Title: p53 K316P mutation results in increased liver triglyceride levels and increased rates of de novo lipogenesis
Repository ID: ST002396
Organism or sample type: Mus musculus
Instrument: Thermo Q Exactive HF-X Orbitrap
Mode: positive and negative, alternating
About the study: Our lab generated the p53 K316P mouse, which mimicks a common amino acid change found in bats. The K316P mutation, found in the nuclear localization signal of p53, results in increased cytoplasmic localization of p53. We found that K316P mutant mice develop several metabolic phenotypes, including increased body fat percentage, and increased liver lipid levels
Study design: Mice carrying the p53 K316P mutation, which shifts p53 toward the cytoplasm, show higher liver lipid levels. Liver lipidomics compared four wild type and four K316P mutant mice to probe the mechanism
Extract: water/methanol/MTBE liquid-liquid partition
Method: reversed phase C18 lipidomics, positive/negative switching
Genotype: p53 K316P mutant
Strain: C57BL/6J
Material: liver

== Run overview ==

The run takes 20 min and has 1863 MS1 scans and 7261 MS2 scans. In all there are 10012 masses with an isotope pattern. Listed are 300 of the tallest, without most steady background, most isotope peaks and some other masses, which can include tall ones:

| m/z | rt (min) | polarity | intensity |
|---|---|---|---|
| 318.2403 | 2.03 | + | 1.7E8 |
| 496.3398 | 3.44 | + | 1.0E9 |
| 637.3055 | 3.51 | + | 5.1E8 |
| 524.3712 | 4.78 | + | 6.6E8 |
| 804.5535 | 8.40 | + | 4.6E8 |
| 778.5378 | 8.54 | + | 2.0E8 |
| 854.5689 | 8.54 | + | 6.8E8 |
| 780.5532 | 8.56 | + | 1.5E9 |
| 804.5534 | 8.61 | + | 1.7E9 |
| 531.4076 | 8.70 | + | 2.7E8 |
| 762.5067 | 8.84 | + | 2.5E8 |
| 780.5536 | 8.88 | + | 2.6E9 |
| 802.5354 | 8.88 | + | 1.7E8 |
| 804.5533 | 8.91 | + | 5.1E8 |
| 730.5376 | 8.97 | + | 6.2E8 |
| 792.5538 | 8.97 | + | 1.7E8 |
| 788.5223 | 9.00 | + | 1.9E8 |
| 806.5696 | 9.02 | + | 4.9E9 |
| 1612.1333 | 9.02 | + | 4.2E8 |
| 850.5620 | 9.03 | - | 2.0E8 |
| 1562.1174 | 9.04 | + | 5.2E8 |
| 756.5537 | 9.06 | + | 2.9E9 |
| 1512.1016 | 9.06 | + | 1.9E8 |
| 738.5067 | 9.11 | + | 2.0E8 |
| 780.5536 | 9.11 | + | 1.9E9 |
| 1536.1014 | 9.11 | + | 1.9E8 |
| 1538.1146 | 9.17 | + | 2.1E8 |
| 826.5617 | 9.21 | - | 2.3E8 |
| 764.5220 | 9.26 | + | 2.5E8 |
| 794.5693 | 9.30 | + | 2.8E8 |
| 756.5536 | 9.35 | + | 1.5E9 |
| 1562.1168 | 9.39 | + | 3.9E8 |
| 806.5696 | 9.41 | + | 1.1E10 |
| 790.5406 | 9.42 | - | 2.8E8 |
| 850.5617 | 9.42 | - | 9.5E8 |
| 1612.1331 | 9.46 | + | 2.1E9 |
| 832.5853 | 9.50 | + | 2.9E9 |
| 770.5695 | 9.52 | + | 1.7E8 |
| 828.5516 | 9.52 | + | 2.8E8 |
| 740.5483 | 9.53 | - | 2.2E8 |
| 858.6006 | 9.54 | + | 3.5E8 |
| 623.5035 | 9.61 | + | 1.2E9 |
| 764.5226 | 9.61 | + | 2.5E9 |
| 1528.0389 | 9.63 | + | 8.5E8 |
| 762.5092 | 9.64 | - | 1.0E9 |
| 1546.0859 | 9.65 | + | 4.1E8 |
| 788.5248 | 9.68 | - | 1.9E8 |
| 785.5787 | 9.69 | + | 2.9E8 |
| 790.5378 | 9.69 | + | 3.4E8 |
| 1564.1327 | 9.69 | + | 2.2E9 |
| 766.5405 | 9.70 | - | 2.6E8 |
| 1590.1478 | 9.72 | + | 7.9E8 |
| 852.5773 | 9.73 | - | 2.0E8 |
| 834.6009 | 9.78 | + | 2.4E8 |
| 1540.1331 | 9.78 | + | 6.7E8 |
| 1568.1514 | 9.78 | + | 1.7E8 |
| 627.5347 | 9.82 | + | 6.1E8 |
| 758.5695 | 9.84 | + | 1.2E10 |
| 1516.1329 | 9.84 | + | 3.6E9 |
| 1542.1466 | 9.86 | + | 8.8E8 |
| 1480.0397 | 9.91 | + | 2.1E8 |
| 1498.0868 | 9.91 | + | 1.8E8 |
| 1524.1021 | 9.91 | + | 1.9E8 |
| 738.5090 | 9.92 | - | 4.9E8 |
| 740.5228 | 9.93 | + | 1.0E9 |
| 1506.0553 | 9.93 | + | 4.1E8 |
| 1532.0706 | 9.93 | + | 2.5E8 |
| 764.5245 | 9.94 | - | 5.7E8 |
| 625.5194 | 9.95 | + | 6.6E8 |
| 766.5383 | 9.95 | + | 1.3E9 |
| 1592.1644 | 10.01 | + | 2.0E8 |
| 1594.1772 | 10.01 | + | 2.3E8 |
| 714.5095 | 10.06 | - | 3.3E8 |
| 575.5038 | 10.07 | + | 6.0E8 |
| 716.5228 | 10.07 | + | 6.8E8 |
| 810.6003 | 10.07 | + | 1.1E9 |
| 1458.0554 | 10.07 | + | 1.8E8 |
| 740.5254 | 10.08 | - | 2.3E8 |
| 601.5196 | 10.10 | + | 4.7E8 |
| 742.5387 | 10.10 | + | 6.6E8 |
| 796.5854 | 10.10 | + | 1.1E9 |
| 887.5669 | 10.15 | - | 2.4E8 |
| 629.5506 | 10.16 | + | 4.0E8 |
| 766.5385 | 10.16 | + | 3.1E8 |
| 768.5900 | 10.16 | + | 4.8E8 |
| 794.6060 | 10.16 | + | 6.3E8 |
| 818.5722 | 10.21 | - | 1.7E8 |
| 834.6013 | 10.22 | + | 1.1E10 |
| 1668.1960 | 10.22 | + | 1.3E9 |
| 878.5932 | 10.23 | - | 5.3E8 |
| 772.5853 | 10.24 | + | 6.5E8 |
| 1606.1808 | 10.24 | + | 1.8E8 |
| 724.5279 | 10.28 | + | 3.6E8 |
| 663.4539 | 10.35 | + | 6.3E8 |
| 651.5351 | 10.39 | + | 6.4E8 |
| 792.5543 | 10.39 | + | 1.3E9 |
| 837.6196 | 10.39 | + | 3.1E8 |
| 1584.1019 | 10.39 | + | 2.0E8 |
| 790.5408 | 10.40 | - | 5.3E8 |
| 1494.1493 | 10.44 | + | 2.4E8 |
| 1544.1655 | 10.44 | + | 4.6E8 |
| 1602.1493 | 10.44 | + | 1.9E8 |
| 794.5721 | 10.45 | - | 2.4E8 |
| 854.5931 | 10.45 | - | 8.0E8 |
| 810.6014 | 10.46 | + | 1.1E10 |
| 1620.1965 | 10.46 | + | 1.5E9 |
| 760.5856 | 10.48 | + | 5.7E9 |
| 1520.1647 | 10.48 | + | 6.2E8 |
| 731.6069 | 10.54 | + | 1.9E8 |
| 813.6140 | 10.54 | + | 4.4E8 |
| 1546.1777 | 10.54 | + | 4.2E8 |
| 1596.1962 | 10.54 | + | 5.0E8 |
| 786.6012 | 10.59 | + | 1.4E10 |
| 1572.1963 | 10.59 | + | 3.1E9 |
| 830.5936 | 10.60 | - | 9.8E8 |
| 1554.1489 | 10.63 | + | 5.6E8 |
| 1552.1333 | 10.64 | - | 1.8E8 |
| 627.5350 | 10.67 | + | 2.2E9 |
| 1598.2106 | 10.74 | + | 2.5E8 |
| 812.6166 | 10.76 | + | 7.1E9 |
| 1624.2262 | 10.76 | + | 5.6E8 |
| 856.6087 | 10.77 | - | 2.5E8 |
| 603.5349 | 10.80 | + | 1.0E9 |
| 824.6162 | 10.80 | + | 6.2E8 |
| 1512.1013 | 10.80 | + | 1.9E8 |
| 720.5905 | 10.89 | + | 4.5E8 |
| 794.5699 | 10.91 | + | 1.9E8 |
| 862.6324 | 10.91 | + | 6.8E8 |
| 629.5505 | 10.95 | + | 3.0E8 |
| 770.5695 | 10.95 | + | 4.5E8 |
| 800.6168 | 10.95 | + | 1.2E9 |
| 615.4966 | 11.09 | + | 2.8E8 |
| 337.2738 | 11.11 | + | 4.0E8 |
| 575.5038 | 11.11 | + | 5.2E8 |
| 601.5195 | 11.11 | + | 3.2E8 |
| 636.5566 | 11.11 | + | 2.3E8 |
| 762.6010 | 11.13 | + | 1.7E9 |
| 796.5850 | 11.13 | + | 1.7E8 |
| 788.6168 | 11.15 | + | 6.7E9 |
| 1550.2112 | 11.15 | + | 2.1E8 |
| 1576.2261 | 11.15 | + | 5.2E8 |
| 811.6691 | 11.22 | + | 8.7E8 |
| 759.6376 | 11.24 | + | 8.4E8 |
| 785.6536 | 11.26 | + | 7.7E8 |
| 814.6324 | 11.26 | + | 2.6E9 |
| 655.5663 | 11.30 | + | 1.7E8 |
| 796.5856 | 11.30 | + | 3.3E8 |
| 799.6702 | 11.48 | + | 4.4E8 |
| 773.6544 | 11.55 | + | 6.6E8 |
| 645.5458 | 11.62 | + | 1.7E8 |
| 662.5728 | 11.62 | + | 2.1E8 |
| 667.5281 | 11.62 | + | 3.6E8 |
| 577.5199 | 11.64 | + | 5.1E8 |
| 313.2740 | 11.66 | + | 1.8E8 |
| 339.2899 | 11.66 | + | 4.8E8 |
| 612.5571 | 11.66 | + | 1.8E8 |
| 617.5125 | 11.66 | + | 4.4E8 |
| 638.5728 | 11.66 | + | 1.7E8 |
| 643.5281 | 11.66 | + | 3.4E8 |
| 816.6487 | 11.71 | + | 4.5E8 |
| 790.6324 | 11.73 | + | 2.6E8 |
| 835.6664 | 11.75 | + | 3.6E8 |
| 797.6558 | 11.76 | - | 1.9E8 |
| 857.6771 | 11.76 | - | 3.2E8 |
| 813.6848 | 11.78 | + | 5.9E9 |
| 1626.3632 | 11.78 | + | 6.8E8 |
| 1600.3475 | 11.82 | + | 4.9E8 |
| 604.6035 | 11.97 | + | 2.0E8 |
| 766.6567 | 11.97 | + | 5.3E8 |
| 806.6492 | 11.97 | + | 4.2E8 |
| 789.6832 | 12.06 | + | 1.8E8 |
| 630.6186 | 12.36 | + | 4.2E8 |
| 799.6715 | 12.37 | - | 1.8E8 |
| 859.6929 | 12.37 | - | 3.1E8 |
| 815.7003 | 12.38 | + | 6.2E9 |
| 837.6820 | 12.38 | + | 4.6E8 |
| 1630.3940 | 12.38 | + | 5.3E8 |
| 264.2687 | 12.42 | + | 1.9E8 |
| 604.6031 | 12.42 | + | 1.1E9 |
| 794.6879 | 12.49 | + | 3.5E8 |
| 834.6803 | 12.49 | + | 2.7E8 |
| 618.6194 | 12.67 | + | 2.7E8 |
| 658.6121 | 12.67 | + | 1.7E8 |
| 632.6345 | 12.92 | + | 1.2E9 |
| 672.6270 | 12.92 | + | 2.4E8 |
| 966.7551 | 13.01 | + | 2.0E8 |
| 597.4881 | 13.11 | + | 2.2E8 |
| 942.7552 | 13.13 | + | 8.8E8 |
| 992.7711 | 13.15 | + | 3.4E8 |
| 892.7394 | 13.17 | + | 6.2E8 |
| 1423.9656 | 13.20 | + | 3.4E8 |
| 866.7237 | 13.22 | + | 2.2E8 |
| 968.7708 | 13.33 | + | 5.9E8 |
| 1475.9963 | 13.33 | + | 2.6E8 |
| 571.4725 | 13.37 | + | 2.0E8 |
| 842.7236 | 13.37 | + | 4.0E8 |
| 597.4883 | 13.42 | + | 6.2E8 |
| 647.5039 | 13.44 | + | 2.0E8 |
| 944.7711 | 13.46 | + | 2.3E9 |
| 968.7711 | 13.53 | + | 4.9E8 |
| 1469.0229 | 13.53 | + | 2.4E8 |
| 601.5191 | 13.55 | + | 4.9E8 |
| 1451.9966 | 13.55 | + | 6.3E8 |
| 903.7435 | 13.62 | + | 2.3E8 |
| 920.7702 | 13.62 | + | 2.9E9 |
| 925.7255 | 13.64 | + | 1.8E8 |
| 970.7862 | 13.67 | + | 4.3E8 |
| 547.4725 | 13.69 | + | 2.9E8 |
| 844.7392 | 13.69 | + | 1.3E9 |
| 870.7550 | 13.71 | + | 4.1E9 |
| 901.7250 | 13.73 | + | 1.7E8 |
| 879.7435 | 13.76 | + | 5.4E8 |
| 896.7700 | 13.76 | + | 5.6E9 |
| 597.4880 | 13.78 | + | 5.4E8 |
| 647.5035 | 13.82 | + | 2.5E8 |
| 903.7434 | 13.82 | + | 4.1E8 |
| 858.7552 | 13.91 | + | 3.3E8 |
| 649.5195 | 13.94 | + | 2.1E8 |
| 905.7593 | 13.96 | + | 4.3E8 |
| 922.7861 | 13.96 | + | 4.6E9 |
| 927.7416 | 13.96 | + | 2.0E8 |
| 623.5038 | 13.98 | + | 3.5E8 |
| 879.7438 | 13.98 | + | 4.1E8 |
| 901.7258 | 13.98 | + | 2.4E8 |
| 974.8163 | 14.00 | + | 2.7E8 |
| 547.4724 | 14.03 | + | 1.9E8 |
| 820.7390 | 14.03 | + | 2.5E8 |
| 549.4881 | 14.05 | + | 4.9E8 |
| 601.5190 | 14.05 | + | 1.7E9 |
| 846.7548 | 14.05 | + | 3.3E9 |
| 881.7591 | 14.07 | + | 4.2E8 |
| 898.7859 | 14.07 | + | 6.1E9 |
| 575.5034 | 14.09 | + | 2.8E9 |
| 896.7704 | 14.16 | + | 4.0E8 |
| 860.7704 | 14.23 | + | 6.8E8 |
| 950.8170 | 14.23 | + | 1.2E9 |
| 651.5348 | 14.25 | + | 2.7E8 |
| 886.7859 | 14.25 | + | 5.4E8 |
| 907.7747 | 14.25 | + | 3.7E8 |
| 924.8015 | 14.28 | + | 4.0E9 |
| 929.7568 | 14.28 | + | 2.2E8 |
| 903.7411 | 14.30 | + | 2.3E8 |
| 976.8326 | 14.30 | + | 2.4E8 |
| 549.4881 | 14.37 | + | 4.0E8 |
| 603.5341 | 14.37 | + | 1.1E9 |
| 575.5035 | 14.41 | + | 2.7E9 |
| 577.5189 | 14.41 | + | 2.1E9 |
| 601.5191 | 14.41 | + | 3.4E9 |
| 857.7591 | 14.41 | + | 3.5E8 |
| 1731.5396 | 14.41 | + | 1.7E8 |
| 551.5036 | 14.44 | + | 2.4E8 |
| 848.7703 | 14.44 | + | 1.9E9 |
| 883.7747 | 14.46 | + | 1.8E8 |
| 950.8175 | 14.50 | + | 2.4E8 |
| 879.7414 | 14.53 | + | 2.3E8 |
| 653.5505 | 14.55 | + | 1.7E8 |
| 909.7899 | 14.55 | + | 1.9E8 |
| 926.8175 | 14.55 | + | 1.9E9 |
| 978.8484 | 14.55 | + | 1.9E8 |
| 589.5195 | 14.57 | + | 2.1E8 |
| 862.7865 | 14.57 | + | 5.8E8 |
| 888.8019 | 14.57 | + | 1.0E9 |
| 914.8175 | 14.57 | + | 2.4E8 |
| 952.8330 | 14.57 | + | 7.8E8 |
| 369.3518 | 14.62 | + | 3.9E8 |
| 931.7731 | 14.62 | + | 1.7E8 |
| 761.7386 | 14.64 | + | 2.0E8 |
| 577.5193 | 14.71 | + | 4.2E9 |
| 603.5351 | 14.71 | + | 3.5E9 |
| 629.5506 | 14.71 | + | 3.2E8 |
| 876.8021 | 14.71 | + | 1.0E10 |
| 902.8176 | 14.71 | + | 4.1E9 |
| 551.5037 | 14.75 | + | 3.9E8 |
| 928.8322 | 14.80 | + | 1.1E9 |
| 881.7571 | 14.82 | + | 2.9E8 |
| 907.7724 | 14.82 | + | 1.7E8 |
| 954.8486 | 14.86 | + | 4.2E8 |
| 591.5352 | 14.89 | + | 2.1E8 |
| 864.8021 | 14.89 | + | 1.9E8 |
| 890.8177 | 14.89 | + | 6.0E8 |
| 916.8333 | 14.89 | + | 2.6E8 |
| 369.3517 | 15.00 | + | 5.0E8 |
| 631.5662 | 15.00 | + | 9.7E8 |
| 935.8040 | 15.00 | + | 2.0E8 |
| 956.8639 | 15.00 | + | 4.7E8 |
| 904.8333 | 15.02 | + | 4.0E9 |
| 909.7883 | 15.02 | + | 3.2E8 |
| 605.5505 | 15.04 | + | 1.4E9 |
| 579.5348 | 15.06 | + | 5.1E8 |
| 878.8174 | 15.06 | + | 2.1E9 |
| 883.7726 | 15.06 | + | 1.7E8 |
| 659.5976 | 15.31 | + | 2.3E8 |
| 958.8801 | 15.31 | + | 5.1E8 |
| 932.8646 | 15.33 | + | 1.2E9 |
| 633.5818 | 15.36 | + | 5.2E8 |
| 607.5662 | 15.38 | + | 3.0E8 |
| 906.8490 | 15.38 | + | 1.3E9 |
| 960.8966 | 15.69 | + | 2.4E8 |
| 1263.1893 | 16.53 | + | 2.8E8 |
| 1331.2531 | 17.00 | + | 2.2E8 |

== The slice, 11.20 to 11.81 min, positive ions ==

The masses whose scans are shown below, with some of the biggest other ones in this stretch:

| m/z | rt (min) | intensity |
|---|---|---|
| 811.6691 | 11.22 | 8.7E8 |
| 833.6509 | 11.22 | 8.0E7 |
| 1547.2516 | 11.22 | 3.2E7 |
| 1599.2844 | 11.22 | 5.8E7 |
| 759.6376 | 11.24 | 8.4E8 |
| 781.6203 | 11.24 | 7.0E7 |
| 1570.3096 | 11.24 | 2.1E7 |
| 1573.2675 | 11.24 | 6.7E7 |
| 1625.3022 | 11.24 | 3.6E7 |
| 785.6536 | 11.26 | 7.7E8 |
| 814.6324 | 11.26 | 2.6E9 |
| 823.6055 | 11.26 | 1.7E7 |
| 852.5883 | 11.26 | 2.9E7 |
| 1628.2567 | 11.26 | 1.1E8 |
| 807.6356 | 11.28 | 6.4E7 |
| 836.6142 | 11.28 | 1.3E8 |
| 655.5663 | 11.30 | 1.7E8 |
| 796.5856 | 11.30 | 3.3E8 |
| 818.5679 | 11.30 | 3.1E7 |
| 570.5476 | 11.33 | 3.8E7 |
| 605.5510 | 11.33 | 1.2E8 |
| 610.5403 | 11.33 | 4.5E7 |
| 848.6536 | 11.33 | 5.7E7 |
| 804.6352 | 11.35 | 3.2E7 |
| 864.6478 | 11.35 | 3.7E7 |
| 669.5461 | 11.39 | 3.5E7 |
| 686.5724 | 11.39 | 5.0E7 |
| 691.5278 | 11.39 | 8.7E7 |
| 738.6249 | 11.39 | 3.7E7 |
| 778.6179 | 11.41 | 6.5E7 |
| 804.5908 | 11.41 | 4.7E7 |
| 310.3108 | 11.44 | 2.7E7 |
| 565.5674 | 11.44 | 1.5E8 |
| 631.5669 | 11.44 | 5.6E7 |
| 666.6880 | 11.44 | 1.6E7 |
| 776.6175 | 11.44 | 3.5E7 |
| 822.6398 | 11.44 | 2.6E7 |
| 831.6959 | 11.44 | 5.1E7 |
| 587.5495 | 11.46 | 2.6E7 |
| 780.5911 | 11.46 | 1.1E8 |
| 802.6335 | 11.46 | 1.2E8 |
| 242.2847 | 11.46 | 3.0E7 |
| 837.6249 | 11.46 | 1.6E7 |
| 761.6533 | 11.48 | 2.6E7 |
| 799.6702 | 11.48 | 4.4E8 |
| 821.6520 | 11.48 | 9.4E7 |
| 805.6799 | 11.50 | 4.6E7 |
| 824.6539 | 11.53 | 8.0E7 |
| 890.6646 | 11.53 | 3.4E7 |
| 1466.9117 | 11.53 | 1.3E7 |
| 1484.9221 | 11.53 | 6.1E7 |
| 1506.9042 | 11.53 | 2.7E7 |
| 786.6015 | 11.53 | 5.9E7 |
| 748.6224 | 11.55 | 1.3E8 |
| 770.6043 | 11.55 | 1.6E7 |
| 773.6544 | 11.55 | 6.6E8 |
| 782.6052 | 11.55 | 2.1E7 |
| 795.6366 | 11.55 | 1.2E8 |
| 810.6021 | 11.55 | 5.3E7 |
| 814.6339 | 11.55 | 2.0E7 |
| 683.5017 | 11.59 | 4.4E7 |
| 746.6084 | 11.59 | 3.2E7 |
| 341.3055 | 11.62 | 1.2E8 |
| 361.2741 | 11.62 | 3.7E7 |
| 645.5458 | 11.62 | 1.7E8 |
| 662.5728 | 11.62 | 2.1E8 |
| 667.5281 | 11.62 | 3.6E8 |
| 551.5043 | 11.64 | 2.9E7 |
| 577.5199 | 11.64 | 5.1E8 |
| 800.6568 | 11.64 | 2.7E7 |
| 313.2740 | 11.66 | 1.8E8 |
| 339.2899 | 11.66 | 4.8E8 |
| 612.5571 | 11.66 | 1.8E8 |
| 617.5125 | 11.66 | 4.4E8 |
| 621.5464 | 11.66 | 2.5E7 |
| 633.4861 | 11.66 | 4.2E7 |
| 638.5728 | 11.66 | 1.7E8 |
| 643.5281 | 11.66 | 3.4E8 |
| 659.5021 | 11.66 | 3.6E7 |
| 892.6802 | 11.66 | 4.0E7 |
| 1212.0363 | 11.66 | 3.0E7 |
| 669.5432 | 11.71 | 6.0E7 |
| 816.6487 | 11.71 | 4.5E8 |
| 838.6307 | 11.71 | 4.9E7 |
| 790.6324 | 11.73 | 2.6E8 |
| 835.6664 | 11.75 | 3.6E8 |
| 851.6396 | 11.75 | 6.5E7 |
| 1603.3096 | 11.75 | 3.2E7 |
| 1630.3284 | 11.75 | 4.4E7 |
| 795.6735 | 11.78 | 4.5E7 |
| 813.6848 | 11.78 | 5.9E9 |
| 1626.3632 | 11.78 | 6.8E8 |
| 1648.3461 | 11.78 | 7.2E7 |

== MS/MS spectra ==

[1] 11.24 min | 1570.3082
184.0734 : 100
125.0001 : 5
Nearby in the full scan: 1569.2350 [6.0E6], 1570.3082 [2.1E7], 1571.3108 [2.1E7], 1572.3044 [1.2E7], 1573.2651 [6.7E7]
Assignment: Tentatively the lipid SM 40:2;O2 (C45H89N2O6P, [2M+H]+). This ion alone may not settle the call. Confidence 0.52.
Fragment ions:
- 184.0734: C5H15NO4P+
- 125.0001: C2H6O4P+

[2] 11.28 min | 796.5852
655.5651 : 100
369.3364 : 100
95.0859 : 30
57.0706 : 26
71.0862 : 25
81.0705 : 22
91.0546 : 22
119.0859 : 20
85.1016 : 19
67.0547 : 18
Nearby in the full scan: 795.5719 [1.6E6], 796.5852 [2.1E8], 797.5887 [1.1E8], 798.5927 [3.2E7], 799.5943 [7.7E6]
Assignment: The ion is C45H83NO8P+. Confidence 1.00. Class: Glycerophospholipids.
Fragment ions:
- 369.3364: C23H45O3+
- 119.0859: C9H11+
- 95.0859: C7H11+
- 91.0546: C7H7+
- 85.1016: C6H13+
- 81.0705: C6H9+
- 71.0862: C5H11+
- 67.0547: C5H7+
- 57.0706: C4H9+

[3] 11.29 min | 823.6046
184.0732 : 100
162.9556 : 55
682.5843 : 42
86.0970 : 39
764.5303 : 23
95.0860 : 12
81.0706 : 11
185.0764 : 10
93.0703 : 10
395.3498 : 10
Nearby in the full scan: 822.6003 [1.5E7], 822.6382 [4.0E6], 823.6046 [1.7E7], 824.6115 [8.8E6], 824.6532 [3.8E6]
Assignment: By mass alone: 95.0860 C7H11+, 93.0703 C7H9+, 86.0970 C5H12N+, 81.0706 C6H9+. No formula scored well. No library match.

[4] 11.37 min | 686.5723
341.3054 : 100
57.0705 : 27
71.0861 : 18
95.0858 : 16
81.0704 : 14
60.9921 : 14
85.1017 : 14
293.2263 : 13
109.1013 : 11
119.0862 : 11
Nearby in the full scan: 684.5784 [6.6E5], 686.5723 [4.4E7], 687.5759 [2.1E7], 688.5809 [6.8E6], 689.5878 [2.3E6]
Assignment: Ion formula probably C43H76NO5+.
Fragment ions:
- 341.3054: C21H41O3+
- 293.2263: C22H29+
- 119.0862: C9H11+
- 109.1013: C8H13+
- 95.0858: C7H11+
- 85.1017: C6H13+
- 81.0704: C6H9+
- 71.0861: C5H11+
- 60.9921: CHO3+
- 57.0705: C4H9+

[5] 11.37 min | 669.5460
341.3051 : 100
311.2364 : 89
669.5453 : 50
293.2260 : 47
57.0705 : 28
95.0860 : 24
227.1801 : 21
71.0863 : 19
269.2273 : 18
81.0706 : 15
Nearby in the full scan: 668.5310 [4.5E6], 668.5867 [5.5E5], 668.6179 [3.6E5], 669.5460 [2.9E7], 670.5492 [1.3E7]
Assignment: Comes out with scan 4, and together they fit one molecule, C43H72O5, as [M+NH4]+ there and [M+H]+ here. [M+H]+ of DG 18:0_22:6, C43H72O5; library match, given at the level the spectrum supports.
Fragment ions:
- 669.5453: C43H73O5+ (precursor)
- 341.3051: C21H41O3+
- 269.2273: C20H29+
- 227.1801: C17H23+
- 95.0860: C7H11+

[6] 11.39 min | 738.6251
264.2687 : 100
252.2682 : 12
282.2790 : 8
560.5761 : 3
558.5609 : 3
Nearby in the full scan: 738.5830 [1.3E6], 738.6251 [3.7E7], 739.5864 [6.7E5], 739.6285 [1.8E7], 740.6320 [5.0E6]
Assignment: Probably HexCer 38:1;O2, C44H85NO8, as [M+H-H2O]+. Confidence 0.82.
Fragment ions:
- 282.2790: C18H36NO+
- 264.2687: C18H34N+

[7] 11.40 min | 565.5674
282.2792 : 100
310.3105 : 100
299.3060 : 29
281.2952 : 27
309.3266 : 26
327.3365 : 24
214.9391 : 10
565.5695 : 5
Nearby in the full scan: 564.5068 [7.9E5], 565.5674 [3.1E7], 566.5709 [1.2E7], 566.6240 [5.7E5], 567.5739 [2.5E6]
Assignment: Likely N-[2-(hexadecanoylamino)ethyl]octadecanamide, CCCCCCCCCCCCCCCCCC(=O)NCCNC(=O)CCCCCCCCCCCCCCC or a close isomer (C36H72N2O2, [M+H]+). Confidence 0.73. Class: Fatty Acyls.
Fragment ions:
- 565.5695: C36H73N2O2+ (precursor)
- 310.3105: C20H40NO+
- 309.3266: C20H41N2+
- 299.3060: C18H39N2O+
- 282.2792: C18H36NO+
- 281.2952: C18H37N2+

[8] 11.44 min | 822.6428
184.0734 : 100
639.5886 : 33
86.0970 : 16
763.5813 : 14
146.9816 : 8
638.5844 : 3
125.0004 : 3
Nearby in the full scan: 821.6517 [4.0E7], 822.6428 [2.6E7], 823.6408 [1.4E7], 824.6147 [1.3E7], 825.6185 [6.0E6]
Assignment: Tentatively the lipid PC O-40:5 (C48H88NO7P, [M+H]+). Confidence 0.56.
Fragment ions:
- 184.0734: C5H15NO4P+
- 86.0970: C5H12N+

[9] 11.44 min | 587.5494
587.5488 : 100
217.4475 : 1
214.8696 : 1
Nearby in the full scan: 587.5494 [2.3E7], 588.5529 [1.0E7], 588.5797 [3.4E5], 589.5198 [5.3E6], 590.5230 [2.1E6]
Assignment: Appears at about the same time as scan 7, and together they fit one molecule, C36H72N2O2, as [M+H]+ there and [M+Na]+ here. The ion is then C36H72N2NaO2+.

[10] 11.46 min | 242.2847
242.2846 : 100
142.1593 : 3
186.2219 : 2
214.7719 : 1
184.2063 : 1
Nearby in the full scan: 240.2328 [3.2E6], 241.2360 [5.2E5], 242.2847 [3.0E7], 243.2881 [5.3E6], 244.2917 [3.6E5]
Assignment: Tentatively Tetrabutylammonium, CCCC[N+](CCCC)(CCCC)CCCC or a related isomer (C16H36N, [M]+). Confidence 0.64. Class: Organonitrogen compounds.
Fragment ions:
- 242.2846: C16H36N+ (precursor)
- 186.2219: C12H28N+
- 184.2063: C12H26N+
- 142.1593: C9H20N+
Candidates for C16H36N [M]+, with the chance of each:
- Tetrabutylammonium, CCCC[N+](CCCC)(CCCC)CCCC (36%)
- other (64%)

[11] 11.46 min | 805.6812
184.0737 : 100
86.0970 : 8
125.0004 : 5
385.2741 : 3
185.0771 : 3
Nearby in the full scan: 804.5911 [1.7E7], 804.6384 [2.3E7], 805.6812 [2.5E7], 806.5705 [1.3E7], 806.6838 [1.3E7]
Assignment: Ion formula probably C45H94N2O7P+. Confidence 0.74.
Fragment ions:
- 184.0737: C5H15NO4P+
- 125.0004: C2H6O4P+
- 86.0970: C5H12N+

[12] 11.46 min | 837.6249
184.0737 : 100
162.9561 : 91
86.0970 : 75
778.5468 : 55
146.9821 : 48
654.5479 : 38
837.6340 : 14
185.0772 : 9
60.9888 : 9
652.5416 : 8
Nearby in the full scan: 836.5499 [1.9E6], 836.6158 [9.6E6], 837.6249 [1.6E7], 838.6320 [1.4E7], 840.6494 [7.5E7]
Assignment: Probably SM 41:2;O2, C46H91N2O6P, as [M+K]+. This ion alone may not settle the call. Confidence 0.87.
Fragment ions:
- 837.6340: C46H91KN2O6P+ (precursor)
- 162.9561: C2H5KO4P+
- 86.0970: C5H12N+

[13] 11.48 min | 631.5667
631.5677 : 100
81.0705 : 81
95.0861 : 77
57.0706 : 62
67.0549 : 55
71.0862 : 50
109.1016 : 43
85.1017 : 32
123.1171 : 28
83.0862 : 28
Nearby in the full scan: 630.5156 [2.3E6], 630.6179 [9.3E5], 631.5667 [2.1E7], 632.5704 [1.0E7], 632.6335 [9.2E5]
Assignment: Ion formula probably C41H75O4+.
Fragment ions:
- 631.5677: C41H75O4+ (precursor)
- 123.1171: C9H15+
- 109.1016: C8H13+
- 95.0861: C7H11+
- 85.1017: C6H13+
- 83.0862: C6H11+
- 81.0705: C6H9+
- 71.0862: C5H11+
- 67.0549: C5H7+
- 57.0706: C4H9+

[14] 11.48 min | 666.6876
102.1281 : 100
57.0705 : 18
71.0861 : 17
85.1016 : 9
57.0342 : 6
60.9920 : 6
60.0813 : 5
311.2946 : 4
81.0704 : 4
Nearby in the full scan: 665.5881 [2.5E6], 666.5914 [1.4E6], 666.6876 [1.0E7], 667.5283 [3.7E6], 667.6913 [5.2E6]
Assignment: By mass alone: 102.1281 C6H16N+, 85.1016 C6H13+, 71.0861 C5H11+, 57.0705 C4H9+, 57.0342 C3H5O+. Ranked ion formulas (unconfirmed): C42H88N3O2+, score 0.39. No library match.

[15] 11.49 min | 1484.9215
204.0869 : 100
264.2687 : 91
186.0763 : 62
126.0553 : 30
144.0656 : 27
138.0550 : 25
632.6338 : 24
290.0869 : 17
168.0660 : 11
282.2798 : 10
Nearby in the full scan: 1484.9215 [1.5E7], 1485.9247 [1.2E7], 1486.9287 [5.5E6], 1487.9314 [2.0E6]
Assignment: Tentatively CCCCCCCCCCCCCC=CC(O)C(COC1OC(CO)C(OC2OC(CO)C(OC3OC(CO)C(O)C(O)C3NC(C)=O)C(OC3(C(=O)O)CC(O)C(NC(=O)CO)C(C(O)C(O)CO)O3)C2O)C(O)C1O)NC(=O)CCCCCCCCCCCCCCCCCCCCCCC or a related isomer (C73H133N3O27, [M+H]+). Confidence 0.56. Class: Sphingolipids.
Fragment ions:
- 290.0869: C11H16NO8+
- 282.2798: C18H36NO+
- 264.2687: C18H34N+
- 204.0869: C8H14NO5+
- 186.0763: C8H12NO4+
- 168.0660: C8H10NO3+
- 144.0656: C6H10NO3+
- 138.0550: C7H8NO2+
- 126.0553: C6H8NO2+

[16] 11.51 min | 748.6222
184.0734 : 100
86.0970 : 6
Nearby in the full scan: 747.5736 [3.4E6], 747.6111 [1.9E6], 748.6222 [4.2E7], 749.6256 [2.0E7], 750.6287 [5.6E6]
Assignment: Level 3: PC O-34:0 | C42H86NO7P | [M+H]+.
Fragment ions:
- 184.0734: C5H15NO4P+
- 86.0970: C5H12N+

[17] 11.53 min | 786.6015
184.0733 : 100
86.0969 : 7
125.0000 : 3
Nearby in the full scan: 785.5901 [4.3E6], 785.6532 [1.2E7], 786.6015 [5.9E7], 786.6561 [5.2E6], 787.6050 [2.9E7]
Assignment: phosphatidylcholine; PC 36:2; C44H84NO8P; [M+H]+.
Fragment ions:
- 184.0733: C5H15NO4P+
- 86.0969: C5H12N+

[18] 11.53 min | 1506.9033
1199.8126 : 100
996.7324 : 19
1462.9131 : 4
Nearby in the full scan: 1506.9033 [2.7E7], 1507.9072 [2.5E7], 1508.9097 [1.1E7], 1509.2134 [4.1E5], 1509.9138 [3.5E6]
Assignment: Elutes with scan 15, and the two masses fit one molecule, C73H133N3O27, as [M+H]+ there and [M+Na]+ here. Tentatively CCCCCCCCCCCCCC=CC(O)C(COC1OC(CO)C(OC2OC(CO)C(OC3OC(CO)C(O)C(O)C3NC(C)=O)C(OC3(C(=O)O)CC(O)C(NC(=O)CO)C(C(O)C(O)CO)O3)C2O)C(O)C1O)NC(=O)CCCCCCCCCCCCCCCCCCCCCCC or a related isomer (C73H133N3O27, [M+Na]+). Confidence 0.51.
Candidates for C73H133N3O27 [M+Na]+, with the chance of each:
- CCCCCCCCCCCCCC=CC(O)C(COC1OC(CO)C(OC2OC(CO)C(OC3OC(CO)C(O)C(O)C3NC(C)=O)C(OC3(C(=O)O)CC(O)C(NC(=O)CO)C(C(O)C(O)CO)O3)C2O)C(O)C1O)NC(=O)CCCCCCCCCCCCCCCCCCCCCCC (21%)
- other (79%)

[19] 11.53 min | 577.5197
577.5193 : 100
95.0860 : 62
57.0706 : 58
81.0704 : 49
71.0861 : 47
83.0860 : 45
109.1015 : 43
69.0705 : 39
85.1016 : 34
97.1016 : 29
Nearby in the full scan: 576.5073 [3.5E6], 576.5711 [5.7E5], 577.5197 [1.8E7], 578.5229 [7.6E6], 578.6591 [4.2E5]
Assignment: Ion formula probably C37H69O4+.
Fragment ions:
- 577.5193: C37H69O4+ (precursor)
- 109.1015: C8H13+
- 97.1016: C7H13+
- 95.0860: C7H11+
- 85.1016: C6H13+
- 83.0860: C6H11+
- 81.0704: C6H9+
- 71.0861: C5H11+
- 69.0705: C5H9+
- 57.0706: C4H9+

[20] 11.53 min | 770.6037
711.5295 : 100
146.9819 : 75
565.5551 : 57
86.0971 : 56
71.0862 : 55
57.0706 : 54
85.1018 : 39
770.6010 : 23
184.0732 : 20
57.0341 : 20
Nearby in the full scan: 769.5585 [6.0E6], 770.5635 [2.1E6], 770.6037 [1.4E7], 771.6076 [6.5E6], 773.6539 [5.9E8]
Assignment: Elutes with scan 16, and the two masses fit one molecule, C42H86NO7P, as [M+H]+ there and [M+Na]+ here. That would make the ion C42H86NNaO7P+.
Fragment ions:
- 770.6010: C42H86NNaO7P+ (precursor)
- 711.5295: C39H77NaO7P+
- 565.5551: C37H73O3+
- 146.9819: C2H5NaO4P+
- 86.0971: C5H12N+
- 85.1018: C6H13+
- 71.0862: C5H11+
- 57.0706: C4H9+
- 57.0341: C3H5O+

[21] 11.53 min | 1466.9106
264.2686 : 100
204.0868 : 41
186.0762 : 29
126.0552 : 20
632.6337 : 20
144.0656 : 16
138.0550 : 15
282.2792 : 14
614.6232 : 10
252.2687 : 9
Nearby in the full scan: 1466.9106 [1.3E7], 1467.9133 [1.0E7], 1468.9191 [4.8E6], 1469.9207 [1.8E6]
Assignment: Appears at about the same time as scan 15, and together they fit one molecule, C73H133N3O27, as [M+H]+ there and [M+H-H2O]+ here. The ion is then C73H132N3O26+.
Fragment ions:
- 282.2792: C18H36NO+
- 264.2686: C18H34N+
- 252.2687: C17H34N+
- 204.0868: C8H14NO5+
- 186.0762: C8H12NO4+
- 144.0656: C6H10NO3+
- 138.0550: C7H8NO2+
- 126.0552: C6H8NO2+

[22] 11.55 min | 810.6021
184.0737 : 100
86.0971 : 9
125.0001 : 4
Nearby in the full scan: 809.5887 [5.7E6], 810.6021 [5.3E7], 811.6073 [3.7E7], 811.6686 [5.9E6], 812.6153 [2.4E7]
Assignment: Ion C46H85NO8P+, likely [M+H]+ of C46H84NO8P; structure open. Confidence 0.93. Class: Glycerophospholipids.
Fragment ions:
- 184.0737: C5H15NO4P+
- 86.0971: C5H12N+

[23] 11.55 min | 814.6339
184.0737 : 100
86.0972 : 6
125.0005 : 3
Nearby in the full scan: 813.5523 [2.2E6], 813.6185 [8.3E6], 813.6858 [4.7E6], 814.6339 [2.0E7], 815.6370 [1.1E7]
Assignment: Lipid: PC 38:2 (C46H88NO8P, [M+H]+). Sum composition; the individual chains are not resolved.
Fragment ions:
- 184.0737: C5H15NO4P+
- 86.0972: C5H12N+

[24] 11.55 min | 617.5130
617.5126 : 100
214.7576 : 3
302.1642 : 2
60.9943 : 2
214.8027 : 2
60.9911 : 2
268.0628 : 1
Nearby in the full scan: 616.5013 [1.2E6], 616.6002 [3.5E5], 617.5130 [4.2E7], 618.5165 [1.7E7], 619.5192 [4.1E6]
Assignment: The ion is C37H70NaO5+. This ion alone may not settle the call.

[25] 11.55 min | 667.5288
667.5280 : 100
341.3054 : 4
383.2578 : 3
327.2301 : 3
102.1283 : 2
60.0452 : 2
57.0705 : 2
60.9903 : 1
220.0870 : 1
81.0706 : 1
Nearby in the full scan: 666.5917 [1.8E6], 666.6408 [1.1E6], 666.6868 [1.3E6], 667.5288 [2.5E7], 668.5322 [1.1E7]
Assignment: Ion formula probably C41H72NaO5+.
Fragment ions:
- 667.5280: C41H72NaO5+ (precursor)
- 383.2578: C23H36NaO3+
- 341.3054: C21H41O3+
- 327.2301: C20H32NaO2+
- 81.0706: C6H9+
- 57.0705: C4H9+

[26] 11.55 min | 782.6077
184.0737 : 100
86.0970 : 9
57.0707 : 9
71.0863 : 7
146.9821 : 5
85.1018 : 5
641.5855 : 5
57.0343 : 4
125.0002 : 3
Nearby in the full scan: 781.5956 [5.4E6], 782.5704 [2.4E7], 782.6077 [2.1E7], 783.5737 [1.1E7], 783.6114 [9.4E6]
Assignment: By mass alone: 86.0970 C5H12N+, 85.1018 C6H13+, 71.0863 C5H11+, 57.0707 C4H9+. No formula scored well. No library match. The spectrum may be mixed.

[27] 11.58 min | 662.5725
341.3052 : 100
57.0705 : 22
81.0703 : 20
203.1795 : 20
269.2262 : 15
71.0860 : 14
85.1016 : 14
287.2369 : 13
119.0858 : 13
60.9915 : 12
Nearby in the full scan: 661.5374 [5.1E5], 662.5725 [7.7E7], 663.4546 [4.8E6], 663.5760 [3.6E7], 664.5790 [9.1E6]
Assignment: Appears at about the same time as scan 25, and together they fit one molecule, C41H72O5, as [M+Na]+ there and [M+NH4]+ here. C41H72O5, [M+NH4]+: DG 18:0_20:4 or an isomer (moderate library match).
Fragment ions:
- 341.3052: C21H41O3+
- 287.2369: C20H31O+
- 269.2262: C20H29+
- 203.1795: C15H23+
- 119.0858: C9H11+

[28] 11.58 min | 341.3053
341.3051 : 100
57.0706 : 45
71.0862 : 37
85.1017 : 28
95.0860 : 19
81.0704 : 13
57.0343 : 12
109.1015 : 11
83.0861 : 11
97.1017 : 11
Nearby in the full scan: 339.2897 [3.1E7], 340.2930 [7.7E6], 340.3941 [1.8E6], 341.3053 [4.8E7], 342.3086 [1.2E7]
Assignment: Elutes with scan 27, which has this ion among its fragments, so it may be a piece broken off in the ion source. From this scan alone: The ion is C21H41O3+. Confidence 1.00. Class: Glycerolipids.
Fragment ions:
- 341.3051: C21H41O3+ (precursor)
- 109.1015: C8H13+
- 97.1017: C7H13+
- 95.0860: C7H11+
- 85.1017: C6H13+
- 83.0861: C6H11+
- 81.0704: C6H9+
- 71.0862: C5H11+
- 57.0706: C4H9+
- 57.0343: C3H5O+

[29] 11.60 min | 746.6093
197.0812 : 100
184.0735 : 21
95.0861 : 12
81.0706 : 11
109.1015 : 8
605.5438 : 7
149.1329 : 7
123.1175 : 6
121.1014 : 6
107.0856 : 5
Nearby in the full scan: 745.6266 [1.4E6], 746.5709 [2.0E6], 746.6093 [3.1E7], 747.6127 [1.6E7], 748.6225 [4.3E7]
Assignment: Likely ubiquinol-8, COc1c(O)c(C)c(CC=C(C)CCC=C(C)CCC=C(C)CCC=C(C)CCC=C(C)CCC=C(C)CCC=C(C)CCC=C(C)C)c(O)c1OC (C49H76O4, [M+NH4]+). Confidence 0.73. Class: Prenol lipids.
Fragment ions:
- 197.0812: C10H13O4+
- 149.1329: C11H17+
- 123.1175: C9H15+
- 121.1014: C9H13+
- 109.1015: C8H13+
- 107.0856: C8H11+
- 95.0861: C7H11+
- 81.0706: C6H9+
Candidates for C49H76O4 [M+NH4]+, with the chance of each:
- ubiquinol-8, COc1c(O)c(C)c(CC=C(C)CCC=C(C)CCC=C(C)CCC=C(C)CCC=C(C)CCC=C(C)CCC=C(C)CCC=C(C)C)c(O)c1OC (73%)
- other (27%)

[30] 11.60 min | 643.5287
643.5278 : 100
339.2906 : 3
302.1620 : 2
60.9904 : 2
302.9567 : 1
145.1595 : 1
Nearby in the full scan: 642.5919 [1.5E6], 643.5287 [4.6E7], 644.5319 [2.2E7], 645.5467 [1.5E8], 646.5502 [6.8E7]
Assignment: The ion is C39H72NaO5+. A better scan would help confirm this.

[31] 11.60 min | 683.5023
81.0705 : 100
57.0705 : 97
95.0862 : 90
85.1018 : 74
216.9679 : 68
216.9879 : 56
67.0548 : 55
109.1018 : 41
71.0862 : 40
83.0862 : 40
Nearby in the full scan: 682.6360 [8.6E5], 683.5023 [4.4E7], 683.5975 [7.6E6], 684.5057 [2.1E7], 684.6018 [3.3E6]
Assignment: Elutes with scan 27, and together they fit one molecule, C41H72O5, as [M+NH4]+ there and [M+K]+ here. The ion is then C41H72KO5+.
Fragment ions:
- 109.1018: C8H13+
- 95.0862: C7H11+
- 85.1018: C6H13+
- 83.0862: C6H11+
- 81.0705: C6H9+
- 71.0862: C5H11+
- 67.0548: C5H7+
- 57.0705: C4H9+

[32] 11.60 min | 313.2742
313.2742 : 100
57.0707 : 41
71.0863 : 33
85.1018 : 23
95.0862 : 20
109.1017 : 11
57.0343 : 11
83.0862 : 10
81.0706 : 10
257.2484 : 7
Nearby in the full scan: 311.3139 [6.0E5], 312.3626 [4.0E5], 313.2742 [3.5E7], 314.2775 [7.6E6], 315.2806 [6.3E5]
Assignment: The ion is C19H37O3+. Confidence 1.00. Class: Glycerolipids.
Fragment ions:
- 313.2742: C19H37O3+ (precursor)
- 257.2484: C16H33O2+
- 109.1017: C8H13+
- 95.0862: C7H11+
- 85.1018: C6H13+
- 83.0862: C6H11+
- 81.0706: C6H9+
- 71.0863: C5H11+
- 57.0707: C4H9+
- 57.0343: C3H5O+

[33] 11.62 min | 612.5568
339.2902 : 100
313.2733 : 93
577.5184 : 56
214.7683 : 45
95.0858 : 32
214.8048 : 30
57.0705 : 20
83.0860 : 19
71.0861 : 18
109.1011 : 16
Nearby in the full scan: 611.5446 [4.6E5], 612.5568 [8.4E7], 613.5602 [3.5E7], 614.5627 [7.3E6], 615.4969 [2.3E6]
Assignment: Comes out with scan 24, and the two masses fit one molecule, C37H70O5, as [M+Na]+ there and [M+NH4]+ here. diacylglycerol; DG 16:0_18:1; C37H70O5; [M+NH4]+.
Fragment ions:
- 339.2902: C21H39O3+
- 109.1011: C8H13+
- 95.0858: C7H11+
- 83.0860: C6H11+
- 71.0861: C5H11+
- 57.0705: C4H9+

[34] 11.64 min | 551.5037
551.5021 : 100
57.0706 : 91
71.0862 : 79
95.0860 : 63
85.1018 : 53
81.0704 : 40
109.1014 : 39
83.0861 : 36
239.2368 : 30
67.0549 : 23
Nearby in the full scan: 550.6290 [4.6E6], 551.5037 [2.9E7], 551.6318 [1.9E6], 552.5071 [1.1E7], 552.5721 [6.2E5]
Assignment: Ion formula probably C35H67O4+.
Fragment ions:
- 551.5021: C35H67O4+ (precursor)
- 239.2368: C16H31O+
- 109.1014: C8H13+
- 95.0860: C7H11+
- 85.1018: C6H13+
- 83.0861: C6H11+
- 81.0704: C6H9+
- 71.0862: C5H11+
- 67.0549: C5H7+
- 57.0706: C4H9+

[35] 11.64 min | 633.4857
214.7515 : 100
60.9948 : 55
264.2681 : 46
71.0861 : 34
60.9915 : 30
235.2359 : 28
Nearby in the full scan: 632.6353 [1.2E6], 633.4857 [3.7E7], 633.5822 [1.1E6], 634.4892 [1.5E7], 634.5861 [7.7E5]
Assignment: Comes out with scan 33, and the two masses fit one molecule, C37H70O5, as [M+NH4]+ there and [M+K]+ here. That would make the ion C37H70KO5+.

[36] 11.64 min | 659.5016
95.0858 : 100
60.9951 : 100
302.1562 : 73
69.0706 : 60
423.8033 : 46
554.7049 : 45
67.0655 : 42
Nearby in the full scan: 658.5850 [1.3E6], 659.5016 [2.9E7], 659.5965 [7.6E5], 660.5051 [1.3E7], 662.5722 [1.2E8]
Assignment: Elutes with scan 30, and together they fit one molecule, C39H72O5, as [M+Na]+ there and [M+K]+ here. The ion is then C39H72KO5+.

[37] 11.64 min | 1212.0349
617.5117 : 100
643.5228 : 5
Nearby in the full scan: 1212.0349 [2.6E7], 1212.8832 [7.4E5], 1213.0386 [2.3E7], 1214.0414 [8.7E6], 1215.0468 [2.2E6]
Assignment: Elutes with scan 33, and the two masses fit one molecule, C37H70O5, as [M+NH4]+ there and [2M+Na]+ here. So this ion is probably C74H140NaO10+.

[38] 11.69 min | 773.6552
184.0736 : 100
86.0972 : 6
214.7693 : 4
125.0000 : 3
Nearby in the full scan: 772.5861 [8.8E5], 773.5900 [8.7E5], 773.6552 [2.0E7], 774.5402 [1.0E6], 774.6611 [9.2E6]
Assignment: [M+H]+ of SM 39:1;O2, C44H89N2O6P (rule-based lipid annotation). Sum composition; the individual chains are not resolved.
Fragment ions:
- 184.0736: C5H15NO4P+
- 86.0972: C5H12N+

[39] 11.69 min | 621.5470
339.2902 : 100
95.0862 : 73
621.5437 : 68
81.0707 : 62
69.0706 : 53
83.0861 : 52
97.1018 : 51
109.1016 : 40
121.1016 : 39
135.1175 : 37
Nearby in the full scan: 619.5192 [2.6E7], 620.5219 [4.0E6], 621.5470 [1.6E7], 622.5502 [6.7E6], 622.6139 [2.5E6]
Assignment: Elutes with scan 30, and together they fit one molecule, C39H72O5, as [M+Na]+ there and [M+H]+ here. DG 18:1_18:1, C39H72O5, [M+H]+ (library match). Chain lengths come from the fragments; sn-positions and double-bond positions are open. Compound class: diacylglycerol.
Fragment ions:
- 621.5437: C39H73O5+ (precursor)
- 339.2902: C21H39O3+
- 135.1175: C10H15+
- 121.1016: C9H13+
- 109.1016: C8H13+
- 97.1018: C7H13+
- 95.0862: C7H11+
- 83.0861: C6H11+
- 81.0707: C6H9+
- 69.0706: C5H9+

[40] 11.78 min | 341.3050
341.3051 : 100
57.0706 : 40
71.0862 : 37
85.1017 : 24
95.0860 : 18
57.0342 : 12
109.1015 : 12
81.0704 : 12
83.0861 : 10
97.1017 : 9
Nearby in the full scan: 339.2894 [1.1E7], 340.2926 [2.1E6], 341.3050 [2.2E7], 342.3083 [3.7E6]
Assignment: This mass peaks at the same time as that of scan 27, which has this ion among its fragments, so it may be a piece broken off in the ion source. Going by this scan only: [M+H-H2O]+ of MG 18:0, C21H42O4. Confidence 0.92.
Fragment ions:
- 341.3051: C21H41O3+ (precursor)
- 109.1015: C8H13+
- 97.1017: C7H13+
- 95.0860: C7H11+
- 85.1017: C6H13+
- 83.0861: C6H11+
- 81.0704: C6H9+
- 71.0862: C5H11+
- 57.0706: C4H9+
- 57.0342: C3H5O+

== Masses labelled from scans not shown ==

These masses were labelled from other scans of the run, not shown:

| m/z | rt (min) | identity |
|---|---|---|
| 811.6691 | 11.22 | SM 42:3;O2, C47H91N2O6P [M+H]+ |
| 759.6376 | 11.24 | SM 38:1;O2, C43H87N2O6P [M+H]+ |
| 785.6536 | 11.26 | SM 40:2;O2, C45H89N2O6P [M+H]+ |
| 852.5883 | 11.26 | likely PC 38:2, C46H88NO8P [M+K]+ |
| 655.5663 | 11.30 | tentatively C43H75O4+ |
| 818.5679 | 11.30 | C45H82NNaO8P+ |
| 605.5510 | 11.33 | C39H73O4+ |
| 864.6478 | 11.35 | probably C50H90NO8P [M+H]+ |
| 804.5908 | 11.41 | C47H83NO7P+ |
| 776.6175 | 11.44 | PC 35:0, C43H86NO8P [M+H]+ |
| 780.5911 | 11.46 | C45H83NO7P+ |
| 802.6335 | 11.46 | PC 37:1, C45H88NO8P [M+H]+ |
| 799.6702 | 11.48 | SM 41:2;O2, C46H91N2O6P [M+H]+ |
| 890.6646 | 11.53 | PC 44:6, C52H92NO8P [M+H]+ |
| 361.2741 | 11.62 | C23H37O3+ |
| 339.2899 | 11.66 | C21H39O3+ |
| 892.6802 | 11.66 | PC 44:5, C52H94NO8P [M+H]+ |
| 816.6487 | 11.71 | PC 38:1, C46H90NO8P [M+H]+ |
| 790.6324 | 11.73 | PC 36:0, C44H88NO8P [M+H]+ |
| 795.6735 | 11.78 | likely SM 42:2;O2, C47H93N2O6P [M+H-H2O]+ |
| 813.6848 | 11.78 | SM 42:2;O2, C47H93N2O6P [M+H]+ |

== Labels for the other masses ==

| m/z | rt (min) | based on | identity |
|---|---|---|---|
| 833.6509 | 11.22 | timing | probably [M+Na]+ of the molecule that gives 811.6691 (SM 42:3;O2) |
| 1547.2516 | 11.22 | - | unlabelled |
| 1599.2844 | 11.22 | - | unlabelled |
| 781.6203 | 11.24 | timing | probably [M+Na]+ of the molecule that gives 759.6376 (SM 38:1;O2) |
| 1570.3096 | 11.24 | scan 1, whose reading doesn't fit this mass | unlabelled |
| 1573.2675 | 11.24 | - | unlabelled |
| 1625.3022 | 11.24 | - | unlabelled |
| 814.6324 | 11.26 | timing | probably [M+H]+ of the molecule that gives 852.5883 (likely PC 38:2) |
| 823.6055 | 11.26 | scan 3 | unlabelled |
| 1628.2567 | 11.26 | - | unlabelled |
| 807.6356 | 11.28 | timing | probably [M+Na]+ of the molecule that gives 785.6536 (SM 40:2;O2) |
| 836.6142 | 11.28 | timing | probably [M+Na]+ of the molecule that gives 852.5883 (likely PC 38:2) |
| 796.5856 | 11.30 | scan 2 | C45H83NO8P+ |
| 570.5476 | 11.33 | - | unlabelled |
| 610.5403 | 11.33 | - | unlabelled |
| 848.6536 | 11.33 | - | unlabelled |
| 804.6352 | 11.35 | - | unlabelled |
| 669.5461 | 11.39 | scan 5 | putatively DG 18:0_22:6, C43H72O5 [M+H]+ |
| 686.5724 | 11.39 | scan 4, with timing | probably [M+NH4]+ of the molecule that gives 669.5461 (putatively DG 18:0_22:6) |
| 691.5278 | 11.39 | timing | probably [M+Na]+ of the molecule that gives 669.5461 (putatively DG 18:0_22:6) |
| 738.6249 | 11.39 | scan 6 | likely HexCer 38:1;O2, C44H85NO8 [M+H-H2O]+ |
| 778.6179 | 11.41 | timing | probably [M+Na]+ of the molecule that gives 738.6249 (likely HexCer 38:1;O2) |
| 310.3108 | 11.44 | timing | probably an in-source fragment of the molecule that gives 565.5674 (likely N-[2-(hexadecanoylamino)ethyl]octadecanamide or an isomer), usually a lab contaminant |
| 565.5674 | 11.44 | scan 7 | likely N-[2-(hexadecanoylamino)ethyl]octadecanamide or an isomer, C36H72N2O2 [M+H]+, usually a lab contaminant |
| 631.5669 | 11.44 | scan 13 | tentatively C41H75O4+ |
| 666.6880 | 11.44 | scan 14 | unlabelled |
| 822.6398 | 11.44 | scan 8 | tentatively PC O-40:5, C48H88NO7P [M+H]+ |
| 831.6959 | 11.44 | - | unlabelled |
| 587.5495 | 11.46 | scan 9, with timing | probably [M+Na]+ of the molecule that gives 565.5674 (likely N-[2-(hexadecanoylamino)ethyl]octadecanamide or an isomer), usually a lab contaminant |
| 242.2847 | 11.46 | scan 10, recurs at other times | tentatively Tetrabutylammonium or an isomer, C16H36N [M]+, usually a lab contaminant (perhaps background, or a peak's tail) |
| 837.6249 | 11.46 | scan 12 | likely SM 41:2;O2, C46H91N2O6P [M+K]+ |
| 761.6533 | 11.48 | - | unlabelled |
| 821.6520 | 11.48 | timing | probably [M+Na]+ of the molecule that gives 799.6702 (SM 41:2;O2) |
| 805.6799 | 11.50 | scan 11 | tentatively C45H94N2O7P+ |
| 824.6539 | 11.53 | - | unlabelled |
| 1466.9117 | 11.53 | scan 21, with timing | probably [M+H-H2O]+ of the molecule that gives 1484.9221 (C73H133N3O27) |
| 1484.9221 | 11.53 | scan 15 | tentatively CCCCCCCCCCCCCC=CC(O)C(COC1OC(CO)C(OC2OC(CO)C(OC3OC(CO)C(O)C(O)C3NC(C)=O)C(OC3(C(=O)O)CC(O)C(NC(=O)CO)C(C(O)C(O)CO)O3)C2O)C(O)C1O)NC(=O)CCCCCCCCCCCCCCCCCCCCCCC or an isomer, C73H133N3O27 [M+H]+ |
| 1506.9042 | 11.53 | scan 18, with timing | probably [M+Na]+ of the molecule that gives 1484.9221 (C73H133N3O27) |
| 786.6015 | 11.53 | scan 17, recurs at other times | PC 36:2, C44H84NO8P [M+H]+ (perhaps background, or a peak's tail) |
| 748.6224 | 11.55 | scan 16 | PC O-34:0, C42H86NO7P [M+H]+ |
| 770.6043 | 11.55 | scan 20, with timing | probably [M+Na]+ of the molecule that gives 748.6224 (PC O-34:0) |
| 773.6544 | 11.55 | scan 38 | SM 39:1;O2, C44H89N2O6P [M+H]+ |
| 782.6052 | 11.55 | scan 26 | unlabelled |
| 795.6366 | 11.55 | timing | probably [M+Na]+ of the molecule that gives 773.6544 (SM 39:1;O2) |
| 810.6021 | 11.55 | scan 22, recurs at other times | probably C46H84NO8P [M+H]+ (perhaps background, or a peak's tail) |
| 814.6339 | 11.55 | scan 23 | PC 38:2, C46H88NO8P [M+H]+ |
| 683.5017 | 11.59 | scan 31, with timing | probably [M+K]+ of the molecule that gives 662.5728 (tentatively DG 18:0_20:4 or an isomer) |
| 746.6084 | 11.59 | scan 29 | likely ubiquinol-8, C49H76O4 [M+NH4]+ |
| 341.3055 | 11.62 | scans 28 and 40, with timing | MG 18:0, C21H42O4 [M+H-H2O]+, though it may just be an in-source fragment of the molecule that gives 662.5728 (tentatively DG 18:0_20:4 or an isomer) |
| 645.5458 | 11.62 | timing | probably [M+H]+ of the molecule that gives 662.5728 (tentatively DG 18:0_20:4 or an isomer) |
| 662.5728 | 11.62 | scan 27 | tentatively DG 18:0_20:4 or an isomer, C41H72O5 [M+NH4]+ |
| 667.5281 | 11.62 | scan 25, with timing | probably [M+Na]+ of the molecule that gives 662.5728 (tentatively DG 18:0_20:4 or an isomer) |
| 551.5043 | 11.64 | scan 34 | tentatively C35H67O4+ |
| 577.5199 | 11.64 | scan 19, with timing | probably [M+H-H2O]+ of the molecule that gives 612.5571 (DG 16:0_18:1) |
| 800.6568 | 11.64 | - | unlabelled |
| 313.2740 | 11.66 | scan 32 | C19H37O3+ |
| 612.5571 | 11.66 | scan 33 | DG 16:0_18:1, C37H70O5 [M+NH4]+ |
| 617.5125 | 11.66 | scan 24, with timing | probably [M+Na]+ of the molecule that gives 612.5571 (DG 16:0_18:1) |
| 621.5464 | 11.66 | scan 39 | putatively DG 18:1_18:1, C39H72O5 [M+H]+ |
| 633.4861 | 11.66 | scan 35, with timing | probably [M+K]+ of the molecule that gives 612.5571 (DG 16:0_18:1) |
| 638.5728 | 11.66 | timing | probably [M+NH4]+ of the molecule that gives 621.5464 (putatively DG 18:1_18:1) |
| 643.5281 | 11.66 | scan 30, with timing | probably [M+Na]+ of the molecule that gives 621.5464 (putatively DG 18:1_18:1) |
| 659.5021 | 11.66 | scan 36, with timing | probably [M+K]+ of the molecule that gives 621.5464 (putatively DG 18:1_18:1) |
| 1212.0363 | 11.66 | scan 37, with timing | probably [2M+Na]+ of the molecule that gives 612.5571 (DG 16:0_18:1) |
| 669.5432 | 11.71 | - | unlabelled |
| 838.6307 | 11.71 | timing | probably [M+Na]+ of the molecule that gives 816.6487 (PC 38:1) |
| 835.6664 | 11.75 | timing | probably [M+Na]+ of the molecule that gives 813.6848 (SM 42:2;O2) |
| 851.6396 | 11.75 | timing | probably [M+K]+ of the molecule that gives 813.6848 (SM 42:2;O2) |
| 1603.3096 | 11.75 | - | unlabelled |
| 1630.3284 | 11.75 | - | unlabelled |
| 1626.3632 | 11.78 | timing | probably [2M+H]+ of the molecule that gives 813.6848 (SM 42:2;O2) |
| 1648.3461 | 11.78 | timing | probably [2M+Na]+ of the molecule that gives 813.6848 (SM 42:2;O2) |

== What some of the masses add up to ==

- At 11.22 min, 2 masses probably come from one molecule, SM 42:3;O2 (C47H91N2O6P): 811.6691 [M+H]+ and 833.6509 [M+Na]+.
- At 11.24 min, 2 masses probably come from one molecule, SM 38:1;O2 (C43H87N2O6P): 759.6376 [M+H]+ and 781.6203 [M+Na]+.
- At 11.26 min, 2 masses probably come from one molecule, SM 40:2;O2 (C45H89N2O6P): 785.6536 [M+H]+ and 807.6356 [M+Na]+.
- At 11.26 min, 3 masses probably come from one molecule, likely PC 38:2 (C46H88NO8P): 852.5883 [M+K]+, 814.6324 [M+H]+ and 836.6142 [M+Na]+.
- At 11.39 min, 3 masses probably come from one molecule, putatively DG 18:0_22:6 (C43H72O5): 669.5461 [M+H]+, 691.5278 [M+Na]+ and 686.5724 [M+NH4]+.
- At 11.39 min, 2 masses probably come from one molecule, likely HexCer 38:1;O2 (C44H85NO8): 738.6249 [M+H-H2O]+ and 778.6179 [M+Na]+.
- At 11.44 min, 3 masses probably come from one molecule, likely N-[2-(hexadecanoylamino)ethyl]octadecanamide or an isomer (C36H72N2O2), usually a lab contaminant: 565.5674 [M+H]+, 587.5495 [M+Na]+ and 310.3108 fragment.
- At 11.48 min, 2 masses probably come from one molecule, SM 41:2;O2 (C46H91N2O6P): 799.6702 [M+H]+ and 821.6520 [M+Na]+.
- At 11.53 min, 3 masses probably come from one molecule, tentatively CCCCCCCCCCCCCC=CC(O)C(COC1OC(CO)C(OC2OC(CO)C(OC3OC(CO)C(O)C(O)C3NC(C)=O)C(OC3(C(=O)O)CC(O)C(NC(=O)CO)C(C(O)C(O)CO)O3)C2O)C(O)C1O)NC(=O)CCCCCCCCCCCCCCCCCCCCCCC or an isomer (C73H133N3O27): 1484.9221 [M+H]+, 1506.9042 [M+Na]+ and 1466.9117 [M+H-H2O]+.
- At 11.55 min, 2 masses probably come from one molecule, SM 39:1;O2 (C44H89N2O6P): 773.6544 [M+H]+ and 795.6366 [M+Na]+.
- At 11.55 min, 2 masses probably come from one molecule, PC O-34:0 (C42H86NO7P): 748.6224 [M+H]+ and 770.6043 [M+Na]+.
- At 11.62 min, 4 masses probably come from one molecule, tentatively DG 18:0_20:4 or an isomer (C41H72O5): 662.5728 [M+NH4]+, 645.5458 [M+H]+, 667.5281 [M+Na]+ and 683.5017 [M+K]+.
- At 11.66 min, 5 masses probably come from one molecule, DG 16:0_18:1 (C37H70O5): 612.5571 [M+NH4]+, 617.5125 [M+Na]+, 633.4861 [M+K]+, 577.5199 [M+H-H2O]+ and 1212.0363 [2M+Na]+.
- At 11.66 min, 4 masses probably come from one molecule, putatively DG 18:1_18:1 (C39H72O5): 621.5464 [M+H]+, 643.5281 [M+Na]+, 638.5728 [M+NH4]+ and 659.5021 [M+K]+.
- At 11.71 min, 2 masses probably come from one molecule, PC 38:1 (C46H90NO8P): 816.6487 [M+H]+ and 838.6307 [M+Na]+.
- At 11.78 min, 5 masses probably come from one molecule, SM 42:2;O2 (C47H93N2O6P): 813.6848 [M+H]+, 835.6664 [M+Na]+, 851.6396 [M+K]+, 1626.3632 [2M+H]+ and 1648.3461 [2M+Na]+.